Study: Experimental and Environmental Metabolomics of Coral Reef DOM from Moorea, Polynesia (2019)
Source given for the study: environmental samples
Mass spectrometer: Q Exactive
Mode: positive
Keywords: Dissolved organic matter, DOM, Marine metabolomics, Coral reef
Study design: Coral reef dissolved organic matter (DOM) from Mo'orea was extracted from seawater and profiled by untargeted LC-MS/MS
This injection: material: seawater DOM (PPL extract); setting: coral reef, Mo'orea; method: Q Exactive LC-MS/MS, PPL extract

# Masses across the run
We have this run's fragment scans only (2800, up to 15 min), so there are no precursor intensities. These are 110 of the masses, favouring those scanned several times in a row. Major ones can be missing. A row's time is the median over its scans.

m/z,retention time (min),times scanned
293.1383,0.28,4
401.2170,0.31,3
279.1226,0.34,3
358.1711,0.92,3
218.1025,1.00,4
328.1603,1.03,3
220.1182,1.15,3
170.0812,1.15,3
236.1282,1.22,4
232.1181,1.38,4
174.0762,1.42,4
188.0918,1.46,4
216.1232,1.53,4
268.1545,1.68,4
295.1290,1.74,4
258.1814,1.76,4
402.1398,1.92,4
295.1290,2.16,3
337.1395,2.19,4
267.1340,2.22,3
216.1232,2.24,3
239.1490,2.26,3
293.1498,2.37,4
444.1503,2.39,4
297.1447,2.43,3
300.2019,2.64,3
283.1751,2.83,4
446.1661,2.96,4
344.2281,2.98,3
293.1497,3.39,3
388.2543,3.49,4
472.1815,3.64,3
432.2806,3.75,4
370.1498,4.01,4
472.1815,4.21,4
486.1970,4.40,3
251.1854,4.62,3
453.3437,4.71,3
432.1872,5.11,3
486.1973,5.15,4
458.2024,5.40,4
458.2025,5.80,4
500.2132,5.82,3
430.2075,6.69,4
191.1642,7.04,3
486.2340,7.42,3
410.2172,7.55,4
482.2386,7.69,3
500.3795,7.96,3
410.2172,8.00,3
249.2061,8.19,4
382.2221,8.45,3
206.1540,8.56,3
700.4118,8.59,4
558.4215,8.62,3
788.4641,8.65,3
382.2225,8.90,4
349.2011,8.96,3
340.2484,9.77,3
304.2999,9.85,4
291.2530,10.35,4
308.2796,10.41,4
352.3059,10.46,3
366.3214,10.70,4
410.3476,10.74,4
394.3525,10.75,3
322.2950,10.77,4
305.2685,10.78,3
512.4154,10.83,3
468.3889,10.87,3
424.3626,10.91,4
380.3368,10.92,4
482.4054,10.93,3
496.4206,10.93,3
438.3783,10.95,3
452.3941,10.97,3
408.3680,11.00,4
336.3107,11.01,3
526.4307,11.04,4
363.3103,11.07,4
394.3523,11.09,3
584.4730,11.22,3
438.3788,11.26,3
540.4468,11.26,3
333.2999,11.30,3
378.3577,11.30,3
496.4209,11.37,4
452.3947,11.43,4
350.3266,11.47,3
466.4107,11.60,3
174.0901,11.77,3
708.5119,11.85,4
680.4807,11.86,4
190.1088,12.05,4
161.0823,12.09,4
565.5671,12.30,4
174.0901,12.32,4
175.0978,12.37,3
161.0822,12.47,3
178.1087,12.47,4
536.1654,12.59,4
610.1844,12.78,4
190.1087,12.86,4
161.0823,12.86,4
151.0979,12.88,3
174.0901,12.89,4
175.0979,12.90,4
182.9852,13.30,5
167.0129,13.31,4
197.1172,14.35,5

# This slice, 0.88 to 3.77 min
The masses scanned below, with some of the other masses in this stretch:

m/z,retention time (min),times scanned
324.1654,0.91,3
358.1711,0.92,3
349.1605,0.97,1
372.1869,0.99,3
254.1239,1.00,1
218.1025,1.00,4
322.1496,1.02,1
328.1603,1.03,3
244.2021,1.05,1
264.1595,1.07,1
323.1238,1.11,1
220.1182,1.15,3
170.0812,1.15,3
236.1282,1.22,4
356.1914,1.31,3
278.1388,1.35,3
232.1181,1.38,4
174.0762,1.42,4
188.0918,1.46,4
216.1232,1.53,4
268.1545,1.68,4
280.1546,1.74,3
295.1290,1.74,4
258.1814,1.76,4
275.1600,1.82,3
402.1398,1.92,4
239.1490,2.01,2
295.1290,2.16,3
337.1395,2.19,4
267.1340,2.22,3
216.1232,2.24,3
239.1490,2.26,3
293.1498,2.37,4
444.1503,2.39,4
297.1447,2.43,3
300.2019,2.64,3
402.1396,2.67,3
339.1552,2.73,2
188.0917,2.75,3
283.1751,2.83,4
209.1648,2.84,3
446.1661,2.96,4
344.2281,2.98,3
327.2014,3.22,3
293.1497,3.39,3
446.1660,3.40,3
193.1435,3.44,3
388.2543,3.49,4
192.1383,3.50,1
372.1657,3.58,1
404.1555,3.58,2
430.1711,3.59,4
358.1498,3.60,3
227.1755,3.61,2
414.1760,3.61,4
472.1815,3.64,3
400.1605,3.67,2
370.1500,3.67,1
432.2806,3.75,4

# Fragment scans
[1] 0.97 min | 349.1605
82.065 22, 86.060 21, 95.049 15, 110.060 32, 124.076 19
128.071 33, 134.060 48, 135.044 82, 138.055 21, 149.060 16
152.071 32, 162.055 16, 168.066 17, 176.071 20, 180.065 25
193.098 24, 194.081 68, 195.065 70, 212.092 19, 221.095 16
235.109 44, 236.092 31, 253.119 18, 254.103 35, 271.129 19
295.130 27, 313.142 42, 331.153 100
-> C14H25N2O8+; most likely C14H24N2O8 as [M+H]+. No structure assigned.
Peak assignments:
82.065: C5H8N+
86.060: C4H8NO+
95.049: C6H7O+
110.060: C6H8NO+
124.076: C7H10NO+
128.071: C6H10NO2+
134.060: C8H8NO+
135.044: C8H7O2+
138.055: C7H8NO2+
149.060: C9H9O2+
152.071: C8H10NO2+
162.055: C9H8NO2+
168.066: C8H10NO3+
176.071: C10H10NO2+
180.065: C9H10NO3+
212.092: C10H14NO4+
235.109: C12H15N2O3+
236.092: C12H14NO4+
253.119: C12H17N2O4+
254.103: C12H16NO5+
271.129: C12H19N2O5+ loss of C2H6O3
295.130: C14H19N2O5+ loss of 3 H2O

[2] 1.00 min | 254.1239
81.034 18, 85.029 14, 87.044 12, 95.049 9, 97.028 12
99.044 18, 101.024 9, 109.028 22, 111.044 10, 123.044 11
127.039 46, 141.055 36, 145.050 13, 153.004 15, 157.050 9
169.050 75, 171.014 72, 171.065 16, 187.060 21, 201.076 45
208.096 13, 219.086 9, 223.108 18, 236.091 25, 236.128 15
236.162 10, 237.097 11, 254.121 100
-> Ion formula probably C9H20NO7+. Another ion of the same compound would help confirm this.
Peak assignments:
81.034: C5H5O+
85.029: C4H5O2+
87.044: C4H7O2+
95.049: C6H7O+
97.028: C5H5O2+
99.044: C5H7O2+
101.024: C4H5O3+
109.028: C6H5O2+
111.044: C6H7O2+
123.044: C7H7O2+
127.039: C6H7O3+
141.055: C7H9O3+
145.050: C6H9O4+
157.050: C7H9O4+
169.050: C8H9O4+
171.065: C8H11O4+
187.060: C8H11O5+
201.076: C9H13O5+ loss of 2 H2O + NH3
219.086: C9H15O6+ loss of H2O + NH3
254.121: precursor

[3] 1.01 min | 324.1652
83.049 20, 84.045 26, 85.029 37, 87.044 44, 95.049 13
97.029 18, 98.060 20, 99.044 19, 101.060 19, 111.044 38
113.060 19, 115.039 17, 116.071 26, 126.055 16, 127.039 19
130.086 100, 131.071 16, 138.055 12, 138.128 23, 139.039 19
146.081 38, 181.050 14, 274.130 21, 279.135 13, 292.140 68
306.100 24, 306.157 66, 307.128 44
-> C13H26NO8+; most likely C13H25NO8 as [M+H]+. No structure assigned.
Peak assignments:
83.049: C5H7O+
84.045: C4H6NO+
85.029: C4H5O2+
87.044: C4H7O2+
95.049: C6H7O+
97.029: C5H5O2+
98.060: C5H8NO+
99.044: C5H7O2+
101.060: C5H9O2+
111.044: C6H7O2+
113.060: C6H9O2+
115.039: C5H7O3+
116.071: C5H10NO2+
126.055: C6H8NO2+
127.039: C6H7O3+
130.086: C6H12NO2+
131.071: C6H11O3+
138.055: C7H8NO2+
138.128: C9H16N+
139.039: C7H7O3+
146.081: C6H12NO3+
292.140: C12H22NO7+ loss of CH4O

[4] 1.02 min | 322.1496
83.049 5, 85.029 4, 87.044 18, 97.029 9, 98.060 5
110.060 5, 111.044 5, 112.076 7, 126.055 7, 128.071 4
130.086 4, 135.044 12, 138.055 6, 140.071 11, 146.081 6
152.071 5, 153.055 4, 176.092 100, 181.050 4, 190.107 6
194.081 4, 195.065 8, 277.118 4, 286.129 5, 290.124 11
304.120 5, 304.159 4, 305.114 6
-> C13H24NO8+; most likely C13H23NO8 as [M+H]+. No structure assigned.
Peak assignments:
83.049: C5H7O+
85.029: C4H5O2+
87.044: C4H7O2+
97.029: C5H5O2+
98.060: C5H8NO+
110.060: C6H8NO+
111.044: C6H7O2+
112.076: C6H10NO+
126.055: C6H8NO2+
130.086: C6H12NO2+
135.044: C8H7O2+
138.055: C7H8NO2+
140.071: C7H10NO2+
146.081: C6H12NO3+
152.071: C8H10NO2+
176.092: C7H14NO4+
190.107: C8H16NO4+
194.081: C10H12NO3+
195.065: C10H11O4+
286.129: C13H20NO6+ loss of 2 H2O
290.124: C12H20NO7+ loss of CH4O

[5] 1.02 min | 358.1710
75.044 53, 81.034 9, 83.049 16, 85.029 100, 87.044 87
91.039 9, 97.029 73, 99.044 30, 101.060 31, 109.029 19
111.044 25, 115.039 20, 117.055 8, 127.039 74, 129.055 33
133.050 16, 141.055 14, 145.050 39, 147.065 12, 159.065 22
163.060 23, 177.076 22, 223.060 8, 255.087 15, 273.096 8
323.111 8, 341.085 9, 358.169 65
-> By mass alone: 163.060 C6H11O5+, 147.065 C6H11O4+, 145.050 C6H9O4+, 141.055 C7H9O3+, 133.050 C5H9O4+, 129.055 C6H9O3+, 127.039 C6H7O3+, 117.055 C5H9O3+, 115.039 C5H7O3+, 111.044 C6H7O2+, 109.029 C6H5O2+, 101.060 C5H9O2+, 99.044 C5H7O2+, 97.029 C5H5O2+, 91.039 C3H7O3+, 87.044 C4H7O2+, 85.029 C4H5O2+, 83.049 C5H7O+, 81.034 C5H5O+, 75.044 C3H7O2+.

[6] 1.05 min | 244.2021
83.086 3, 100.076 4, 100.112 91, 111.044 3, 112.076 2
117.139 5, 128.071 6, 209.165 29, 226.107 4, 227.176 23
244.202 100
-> [M+H]+ of C12H25N3O2; best candidate, uncertain: N'-(6-aminohexyl)hexanediamide, NCCCCCCNC(=O)CCCCC(N)=O.
Ranked candidates for C12H25N3O2 [M+H]+:
0.51 N'-(6-aminohexyl)hexanediamide, NCCCCCCNC(=O)CCCCC(N)=O
0.49 other
Peak assignments:
100.076: C5H10NO+
100.112: C6H14N+
117.139: C6H17N2+
128.071: C6H10NO2+
209.165: C12H21N2O+ loss of H2O + NH3
227.176: C12H23N2O2+ loss of NH3
244.202: precursor

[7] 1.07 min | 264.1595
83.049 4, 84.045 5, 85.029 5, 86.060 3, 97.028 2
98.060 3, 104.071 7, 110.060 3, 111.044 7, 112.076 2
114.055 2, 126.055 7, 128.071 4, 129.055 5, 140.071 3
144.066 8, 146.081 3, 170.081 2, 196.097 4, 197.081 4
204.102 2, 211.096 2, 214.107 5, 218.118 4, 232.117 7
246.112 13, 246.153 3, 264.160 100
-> The ion is C15H22NO3+.
Peak assignments:
83.049: C5H7O+
84.045: C4H6NO+
85.029: C4H5O2+
86.060: C4H8NO+
97.028: C5H5O2+
98.060: C5H8NO+
104.071: C4H10NO2+
110.060: C6H8NO+
111.044: C6H7O2+
112.076: C6H10NO+
114.055: C5H8NO2+
126.055: C6H8NO2+
128.071: C6H10NO2+
129.055: C6H9O3+
140.071: C7H10NO2+
144.066: C6H10NO3+
146.081: C6H12NO3+
170.081: C8H12NO3+ loss of C7H10
196.097: C10H14NO3+ loss of C5H8
204.102: C12H14NO2+ loss of C3H8O
218.118: C13H16NO2+ loss of C2H6O
264.160: precursor

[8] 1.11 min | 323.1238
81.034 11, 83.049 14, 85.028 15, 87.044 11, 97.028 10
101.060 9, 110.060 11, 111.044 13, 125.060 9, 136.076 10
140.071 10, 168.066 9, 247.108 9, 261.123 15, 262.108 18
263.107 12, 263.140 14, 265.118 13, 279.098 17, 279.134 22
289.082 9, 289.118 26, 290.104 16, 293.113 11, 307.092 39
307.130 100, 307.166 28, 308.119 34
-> The ion is C15H19N2O6+. This scan alone may not settle the call.
Peak assignments:
81.034: C5H5O+
83.049: C5H7O+
85.028: C4H5O2+
87.044: C4H7O2+
97.028: C5H5O2+
101.060: C5H9O2+
110.060: C6H8NO+
111.044: C6H7O2+
125.060: C7H9O2+
136.076: C8H10NO+
140.071: C7H10NO2+
168.066: C8H10NO3+
247.108: C13H15N2O3+ loss of C2H4O3
261.123: C14H17N2O3+ loss of CH2O3
262.108: C14H16NO4+ loss of CH3NO2
265.118: C13H17N2O4+ loss of C2H2O2
279.098: C13H15N2O5+ loss of C2H4O
279.134: C14H19N2O4+ loss of CO2
289.082: C14H13N2O5+
293.113: C14H17N2O5+ loss of CH2O
307.092: C14H15N2O6+ loss of CH4

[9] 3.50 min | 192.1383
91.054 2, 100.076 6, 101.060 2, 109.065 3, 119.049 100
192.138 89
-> The ion is C12H18NO+. Likely class: Benzene and substituted derivatives.
Peak assignments:
100.076: C5H10NO+ loss of C7H8
119.049: C8H7O+ loss of C4H11N
192.138: precursor

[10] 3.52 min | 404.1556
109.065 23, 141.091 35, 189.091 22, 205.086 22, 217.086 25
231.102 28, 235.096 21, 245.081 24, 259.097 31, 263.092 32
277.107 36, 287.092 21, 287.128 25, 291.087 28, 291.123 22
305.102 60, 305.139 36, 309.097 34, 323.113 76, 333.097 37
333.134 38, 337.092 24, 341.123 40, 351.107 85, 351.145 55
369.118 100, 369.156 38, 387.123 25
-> C17H26NO10+; most likely C17H22O10 as [M+NH4]+. No structure assigned.
Peak assignments:
109.065: C7H9O+
141.091: C8H13O2+
189.091: C12H13O2+
205.086: C12H13O3+
217.086: C13H13O3+
231.102: C14H15O3+
235.096: C13H15O4+
245.081: C14H13O4+
259.097: C15H15O4+
263.092: C14H15O5+
277.107: C15H17O5+
287.092: C16H15O5+
291.087: C15H15O6+
291.123: C16H19O5+
305.102: C16H17O6+
309.097: C15H17O7+
323.113: C16H19O7+
333.097: C17H17O7+
337.092: C16H17O8+
341.123: C16H21O8+ loss of CH5NO2
351.107: C17H19O8+ loss of 2 H2O + NH3
369.118: C17H21O9+ loss of H2O + NH3

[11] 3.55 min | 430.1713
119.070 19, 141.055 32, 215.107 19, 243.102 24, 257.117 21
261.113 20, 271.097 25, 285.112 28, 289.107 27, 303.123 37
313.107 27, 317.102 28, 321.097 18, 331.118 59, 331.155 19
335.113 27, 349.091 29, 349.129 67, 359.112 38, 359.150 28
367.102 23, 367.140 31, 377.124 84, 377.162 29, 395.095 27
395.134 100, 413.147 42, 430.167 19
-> C19H28NO10+; most likely C19H24O10 as [M+NH4]+. No structure assigned.
Peak assignments:
119.070: C5H11O3+
141.055: C7H9O3+
215.107: C14H15O2+
257.117: C16H17O3+
261.113: C15H17O4+
271.097: C16H15O4+
285.112: C17H17O4+
289.107: C16H17O5+
303.123: C17H19O5+
313.107: C18H17O5+
317.102: C17H17O6+
321.097: C16H17O7+
331.118: C18H19O6+
335.113: C17H19O7+
349.091: C17H17O8+
349.129: C18H21O7+
359.112: C19H19O7+
367.102: C17H19O9+
367.140: C18H23O8+ loss of CH5NO2
377.124: C19H21O8+ loss of 2 H2O + NH3
395.134: C19H23O9+ loss of H2O + NH3
430.167: precursor

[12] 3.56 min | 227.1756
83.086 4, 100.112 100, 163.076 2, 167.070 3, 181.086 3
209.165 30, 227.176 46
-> The ion is C12H23N2O2+.
Peak assignments:
100.112: C6H14N+
209.165: C12H21N2O+ loss of H2O
227.176: precursor

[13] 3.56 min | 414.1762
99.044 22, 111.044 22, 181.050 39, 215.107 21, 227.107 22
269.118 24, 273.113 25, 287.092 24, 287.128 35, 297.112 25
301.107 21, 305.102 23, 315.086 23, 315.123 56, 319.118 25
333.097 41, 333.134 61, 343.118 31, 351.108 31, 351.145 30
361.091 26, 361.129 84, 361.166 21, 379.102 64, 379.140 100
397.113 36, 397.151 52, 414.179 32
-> C19H28NO9+; most likely C19H24O9 as [M+NH4]+. No structure assigned.
Peak assignments:
99.044: C5H7O2+
111.044: C6H7O2+
181.050: C9H9O4+
215.107: C14H15O2+
227.107: C15H15O2+
269.118: C17H17O3+
273.113: C16H17O4+
287.092: C16H15O5+
287.128: C17H19O4+
297.112: C18H17O4+
301.107: C17H17O5+
305.102: C16H17O6+
315.086: C17H15O6+
315.123: C18H19O5+
319.118: C17H19O6+
333.097: C17H17O7+
333.134: C18H21O6+
343.118: C19H19O6+
351.108: C17H19O8+
351.145: C18H23O7+ loss of CH5NO2
361.129: C19H21O7+ loss of 2 H2O + NH3
379.140: C19H23O8+ loss of H2O + NH3
414.179: precursor

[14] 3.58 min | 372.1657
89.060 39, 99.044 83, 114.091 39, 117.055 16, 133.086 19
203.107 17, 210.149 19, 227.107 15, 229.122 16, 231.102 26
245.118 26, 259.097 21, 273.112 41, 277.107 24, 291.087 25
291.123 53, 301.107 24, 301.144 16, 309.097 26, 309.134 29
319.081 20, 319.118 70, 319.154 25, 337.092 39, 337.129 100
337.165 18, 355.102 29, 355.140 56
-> The ion is C17H26NO8+.
Peak assignments:
89.060: C4H9O2+
99.044: C5H7O2+
117.055: C5H9O3+
133.086: C6H13O3+
203.107: C13H15O2+
210.149: C12H20NO2+
227.107: C15H15O2+
229.122: C15H17O2+
231.102: C14H15O3+
245.118: C15H17O3+
259.097: C15H15O4+
273.112: C16H17O4+
277.107: C15H17O5+
291.087: C15H15O6+
291.123: C16H19O5+
301.107: C17H17O5+
309.097: C15H17O7+
309.134: C16H21O6+ loss of CH5NO2
319.118: C17H19O6+ loss of 2 H2O + NH3
337.129: C17H21O7+ loss of H2O + NH3
355.140: C17H23O8+ loss of NH3

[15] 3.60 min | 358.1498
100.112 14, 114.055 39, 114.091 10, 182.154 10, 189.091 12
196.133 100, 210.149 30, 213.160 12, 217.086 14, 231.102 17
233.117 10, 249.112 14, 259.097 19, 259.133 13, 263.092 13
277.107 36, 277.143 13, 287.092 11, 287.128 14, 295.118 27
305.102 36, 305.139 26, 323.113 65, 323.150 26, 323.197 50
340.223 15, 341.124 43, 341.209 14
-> The ion is C16H24NO8+.
Peak assignments:
182.154: C11H20NO+
189.091: C12H13O2+
196.133: C11H18NO2+
210.149: C12H20NO2+
217.086: C13H13O3+
231.102: C14H15O3+
233.117: C14H17O3+
249.112: C14H17O4+
259.097: C15H15O4+
263.092: C14H15O5+
277.107: C15H17O5+
287.092: C16H15O5+
295.118: C15H19O6+ loss of CH5NO2
305.102: C16H17O6+ loss of 2 H2O + NH3
323.113: C16H19O7+ loss of H2O + NH3
341.124: C16H21O8+ loss of NH3

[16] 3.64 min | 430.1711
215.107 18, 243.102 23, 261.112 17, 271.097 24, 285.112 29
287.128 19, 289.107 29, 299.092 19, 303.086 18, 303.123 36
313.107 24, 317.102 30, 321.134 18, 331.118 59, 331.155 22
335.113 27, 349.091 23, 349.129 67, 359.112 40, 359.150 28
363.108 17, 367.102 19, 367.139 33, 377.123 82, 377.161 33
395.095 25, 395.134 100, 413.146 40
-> C19H28NO10+; most likely C19H24O10 as [M+NH4]+. No structure assigned.
Peak assignments:
215.107: C14H15O2+
261.112: C15H17O4+
271.097: C16H15O4+
285.112: C17H17O4+
287.128: C17H19O4+
289.107: C16H17O5+
299.092: C17H15O5+
303.086: C16H15O6+
303.123: C17H19O5+
313.107: C18H17O5+
317.102: C17H17O6+
321.134: C17H21O6+
331.118: C18H19O6+
335.113: C17H19O7+
349.091: C17H17O8+
349.129: C18H21O7+
359.112: C19H19O7+
363.108: C18H19O8+
367.102: C17H19O9+
367.139: C18H23O8+ loss of CH5NO2
377.123: C19H21O8+ loss of 2 H2O + NH3
395.134: C19H23O9+ loss of H2O + NH3

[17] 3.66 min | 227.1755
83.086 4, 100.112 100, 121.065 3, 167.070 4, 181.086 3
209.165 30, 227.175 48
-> The ion is C12H23N2O2+.
Peak assignments:
83.086: C6H11+
100.112: C6H14N+
209.165: C12H21N2O+ loss of H2O
227.175: precursor

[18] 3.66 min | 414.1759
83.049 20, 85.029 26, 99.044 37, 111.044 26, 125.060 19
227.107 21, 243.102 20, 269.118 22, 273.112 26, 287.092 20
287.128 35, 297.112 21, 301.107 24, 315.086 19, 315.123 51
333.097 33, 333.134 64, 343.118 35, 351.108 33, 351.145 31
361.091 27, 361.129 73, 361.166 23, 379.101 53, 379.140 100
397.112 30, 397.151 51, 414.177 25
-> C19H28NO9+; most likely C19H24O9 as [M+NH4]+. No structure assigned.
Peak assignments:
83.049: C5H7O+
85.029: C4H5O2+
99.044: C5H7O2+
111.044: C6H7O2+
125.060: C7H9O2+
227.107: C15H15O2+
269.118: C17H17O3+
273.112: C16H17O4+
287.092: C16H15O5+
287.128: C17H19O4+
297.112: C18H17O4+
301.107: C17H17O5+
315.086: C17H15O6+
315.123: C18H19O5+
333.097: C17H17O7+
333.134: C18H21O6+
343.118: C19H19O6+
351.108: C17H19O8+
361.129: C19H21O7+ loss of 2 H2O + NH3
379.140: C19H23O8+ loss of H2O + NH3
414.177: precursor

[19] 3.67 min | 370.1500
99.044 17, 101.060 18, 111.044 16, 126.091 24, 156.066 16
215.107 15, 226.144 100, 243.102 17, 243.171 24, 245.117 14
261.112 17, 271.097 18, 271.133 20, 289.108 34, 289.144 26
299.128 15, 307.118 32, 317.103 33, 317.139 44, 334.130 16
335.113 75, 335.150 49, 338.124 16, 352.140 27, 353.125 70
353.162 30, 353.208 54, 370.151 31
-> The ion is C17H24NO8+.
Peak assignments:
99.044: C5H7O2+
101.060: C5H9O2+
111.044: C6H7O2+
156.066: C7H10NO3+
215.107: C14H15O2+
226.144: C12H20NO3+
243.102: C15H15O3+
245.117: C15H17O3+
261.112: C15H17O4+
271.097: C16H15O4+
289.108: C16H17O5+
307.118: C16H19O6+ loss of CH5NO2
317.103: C17H17O6+ loss of 2 H2O + NH3
335.113: C17H19O7+ loss of H2O + NH3
338.124: C16H20NO7+ loss of CH4O
352.140: C17H22NO7+ loss of H2O
370.151: precursor

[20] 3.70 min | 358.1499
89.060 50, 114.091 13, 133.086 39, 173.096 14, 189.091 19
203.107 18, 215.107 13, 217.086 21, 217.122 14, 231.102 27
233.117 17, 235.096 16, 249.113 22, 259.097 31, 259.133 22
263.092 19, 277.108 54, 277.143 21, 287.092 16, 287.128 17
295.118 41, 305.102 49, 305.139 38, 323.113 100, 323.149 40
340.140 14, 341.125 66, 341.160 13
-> C16H24NO8+; most likely C16H20O8 as [M+NH4]+. No structure assigned.
Peak assignments:
89.060: C4H9O2+
133.086: C6H13O3+
173.096: C12H13O+
189.091: C12H13O2+
203.107: C13H15O2+
215.107: C14H15O2+
217.086: C13H13O3+
217.122: C14H17O2+
231.102: C14H15O3+
233.117: C14H17O3+
235.096: C13H15O4+
249.113: C14H17O4+
259.097: C15H15O4+
263.092: C14H15O5+
277.108: C15H17O5+
287.092: C16H15O5+
295.118: C15H19O6+ loss of CH5NO2
305.102: C16H17O6+ loss of 2 H2O + NH3
323.113: C16H19O7+ loss of H2O + NH3
340.140: C16H22NO7+ loss of H2O

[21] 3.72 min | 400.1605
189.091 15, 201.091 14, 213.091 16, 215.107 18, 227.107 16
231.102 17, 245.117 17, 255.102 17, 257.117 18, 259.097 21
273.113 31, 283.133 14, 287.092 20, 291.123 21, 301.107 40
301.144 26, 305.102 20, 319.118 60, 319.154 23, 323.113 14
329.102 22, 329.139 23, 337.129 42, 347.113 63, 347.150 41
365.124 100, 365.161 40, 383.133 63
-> C18H26NO9+; most likely C18H22O9 as [M+NH4]+. No structure assigned.
Peak assignments:
189.091: C12H13O2+
201.091: C13H13O2+
213.091: C14H13O2+
215.107: C14H15O2+
227.107: C15H15O2+
231.102: C14H15O3+
245.117: C15H17O3+
255.102: C16H15O3+
257.117: C16H17O3+
259.097: C15H15O4+
273.113: C16H17O4+
287.092: C16H15O5+
291.123: C16H19O5+
301.107: C17H17O5+
305.102: C16H17O6+
319.118: C17H19O6+
323.113: C16H19O7+ loss of C2H7NO2
329.102: C18H17O6+
337.129: C17H21O7+ loss of CH5NO2
347.113: C18H19O7+ loss of 2 H2O + NH3
365.124: C18H21O8+ loss of H2O + NH3

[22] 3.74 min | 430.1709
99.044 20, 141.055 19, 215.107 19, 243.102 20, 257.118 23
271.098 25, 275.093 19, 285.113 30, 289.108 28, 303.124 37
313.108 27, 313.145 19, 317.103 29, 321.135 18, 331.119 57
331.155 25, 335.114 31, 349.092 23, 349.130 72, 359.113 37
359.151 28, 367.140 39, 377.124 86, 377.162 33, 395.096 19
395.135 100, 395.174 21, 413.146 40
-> C19H28NO10+; most likely C19H24O10 as [M+NH4]+. No structure assigned.
Peak assignments:
99.044: C5H7O2+
141.055: C7H9O3+
215.107: C14H15O2+
257.118: C16H17O3+
271.098: C16H15O4+
285.113: C17H17O4+
289.108: C16H17O5+
303.124: C17H19O5+
313.108: C18H17O5+
331.119: C18H19O6+
349.092: C17H17O8+
359.113: C19H19O7+
377.124: C19H21O8+ loss of 2 H2O + NH3
395.135: C19H23O9+ loss of H2O + NH3

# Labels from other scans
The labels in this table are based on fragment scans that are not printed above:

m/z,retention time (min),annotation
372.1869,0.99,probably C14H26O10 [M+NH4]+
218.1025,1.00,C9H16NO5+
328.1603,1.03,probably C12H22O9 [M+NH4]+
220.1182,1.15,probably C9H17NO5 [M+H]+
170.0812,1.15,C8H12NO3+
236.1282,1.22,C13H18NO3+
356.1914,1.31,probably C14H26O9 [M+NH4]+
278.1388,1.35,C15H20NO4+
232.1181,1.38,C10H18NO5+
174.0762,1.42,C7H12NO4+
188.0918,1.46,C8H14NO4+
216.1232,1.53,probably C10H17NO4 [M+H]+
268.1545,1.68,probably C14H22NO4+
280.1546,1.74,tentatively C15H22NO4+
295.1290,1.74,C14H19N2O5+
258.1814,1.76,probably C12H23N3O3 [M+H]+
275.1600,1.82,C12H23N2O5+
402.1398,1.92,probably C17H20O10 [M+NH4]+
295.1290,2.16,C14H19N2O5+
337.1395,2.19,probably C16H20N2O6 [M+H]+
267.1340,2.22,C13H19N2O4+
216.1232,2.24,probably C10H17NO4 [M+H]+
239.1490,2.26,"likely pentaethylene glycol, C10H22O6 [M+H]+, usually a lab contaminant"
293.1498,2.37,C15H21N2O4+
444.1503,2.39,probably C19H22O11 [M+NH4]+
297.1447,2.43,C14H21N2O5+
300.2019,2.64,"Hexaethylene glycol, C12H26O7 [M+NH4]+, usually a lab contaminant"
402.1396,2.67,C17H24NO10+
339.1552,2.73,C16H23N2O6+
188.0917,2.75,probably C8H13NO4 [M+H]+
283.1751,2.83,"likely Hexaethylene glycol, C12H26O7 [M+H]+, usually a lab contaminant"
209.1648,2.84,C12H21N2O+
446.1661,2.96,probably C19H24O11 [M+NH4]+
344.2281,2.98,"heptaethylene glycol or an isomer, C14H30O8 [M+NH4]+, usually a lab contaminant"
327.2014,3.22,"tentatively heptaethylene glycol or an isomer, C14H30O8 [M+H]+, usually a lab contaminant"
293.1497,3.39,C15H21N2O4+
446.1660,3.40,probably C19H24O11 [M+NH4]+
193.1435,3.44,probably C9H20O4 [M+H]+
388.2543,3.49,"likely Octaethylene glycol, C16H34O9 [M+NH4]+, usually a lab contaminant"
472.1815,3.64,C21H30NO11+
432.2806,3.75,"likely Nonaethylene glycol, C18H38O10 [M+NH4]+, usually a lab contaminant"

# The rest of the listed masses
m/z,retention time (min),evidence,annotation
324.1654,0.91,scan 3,probably C13H25NO8 [M+H]+
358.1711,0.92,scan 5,not assigned
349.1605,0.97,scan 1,probably C14H24N2O8 [M+H]+
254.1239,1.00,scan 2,tentatively C9H20NO7+
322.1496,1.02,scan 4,probably C13H23NO8 [M+H]+
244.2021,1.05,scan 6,"tentatively N'-(6-aminohexyl)hexanediamide, C12H25N3O2 [M+H]+, usually a lab contaminant"
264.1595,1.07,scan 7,C15H22NO3+
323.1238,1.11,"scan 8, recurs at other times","probably C15H19N2O6+ (perhaps background, or a peak's tail)"
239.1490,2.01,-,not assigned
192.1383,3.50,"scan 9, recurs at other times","C12H18NO+ (perhaps background, or a peak's tail)"
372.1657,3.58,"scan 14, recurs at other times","C17H26NO8+ (perhaps background, or a peak's tail)"
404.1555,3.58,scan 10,probably C17H22O10 [M+NH4]+
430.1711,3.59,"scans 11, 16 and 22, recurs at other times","probably C19H24O10 [M+NH4]+ (perhaps background, or a peak's tail)"
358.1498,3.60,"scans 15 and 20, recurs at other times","probably C16H20O8 [M+NH4]+ (perhaps background, or a peak's tail)"
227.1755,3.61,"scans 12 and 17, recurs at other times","C12H23N2O2+ (perhaps background, or a peak's tail)"
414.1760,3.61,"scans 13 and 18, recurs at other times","probably C19H24O9 [M+NH4]+ (perhaps background, or a peak's tail)"
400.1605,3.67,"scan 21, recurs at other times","probably C18H22O9 [M+NH4]+ (perhaps background, or a peak's tail)"
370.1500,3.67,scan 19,C17H24NO8+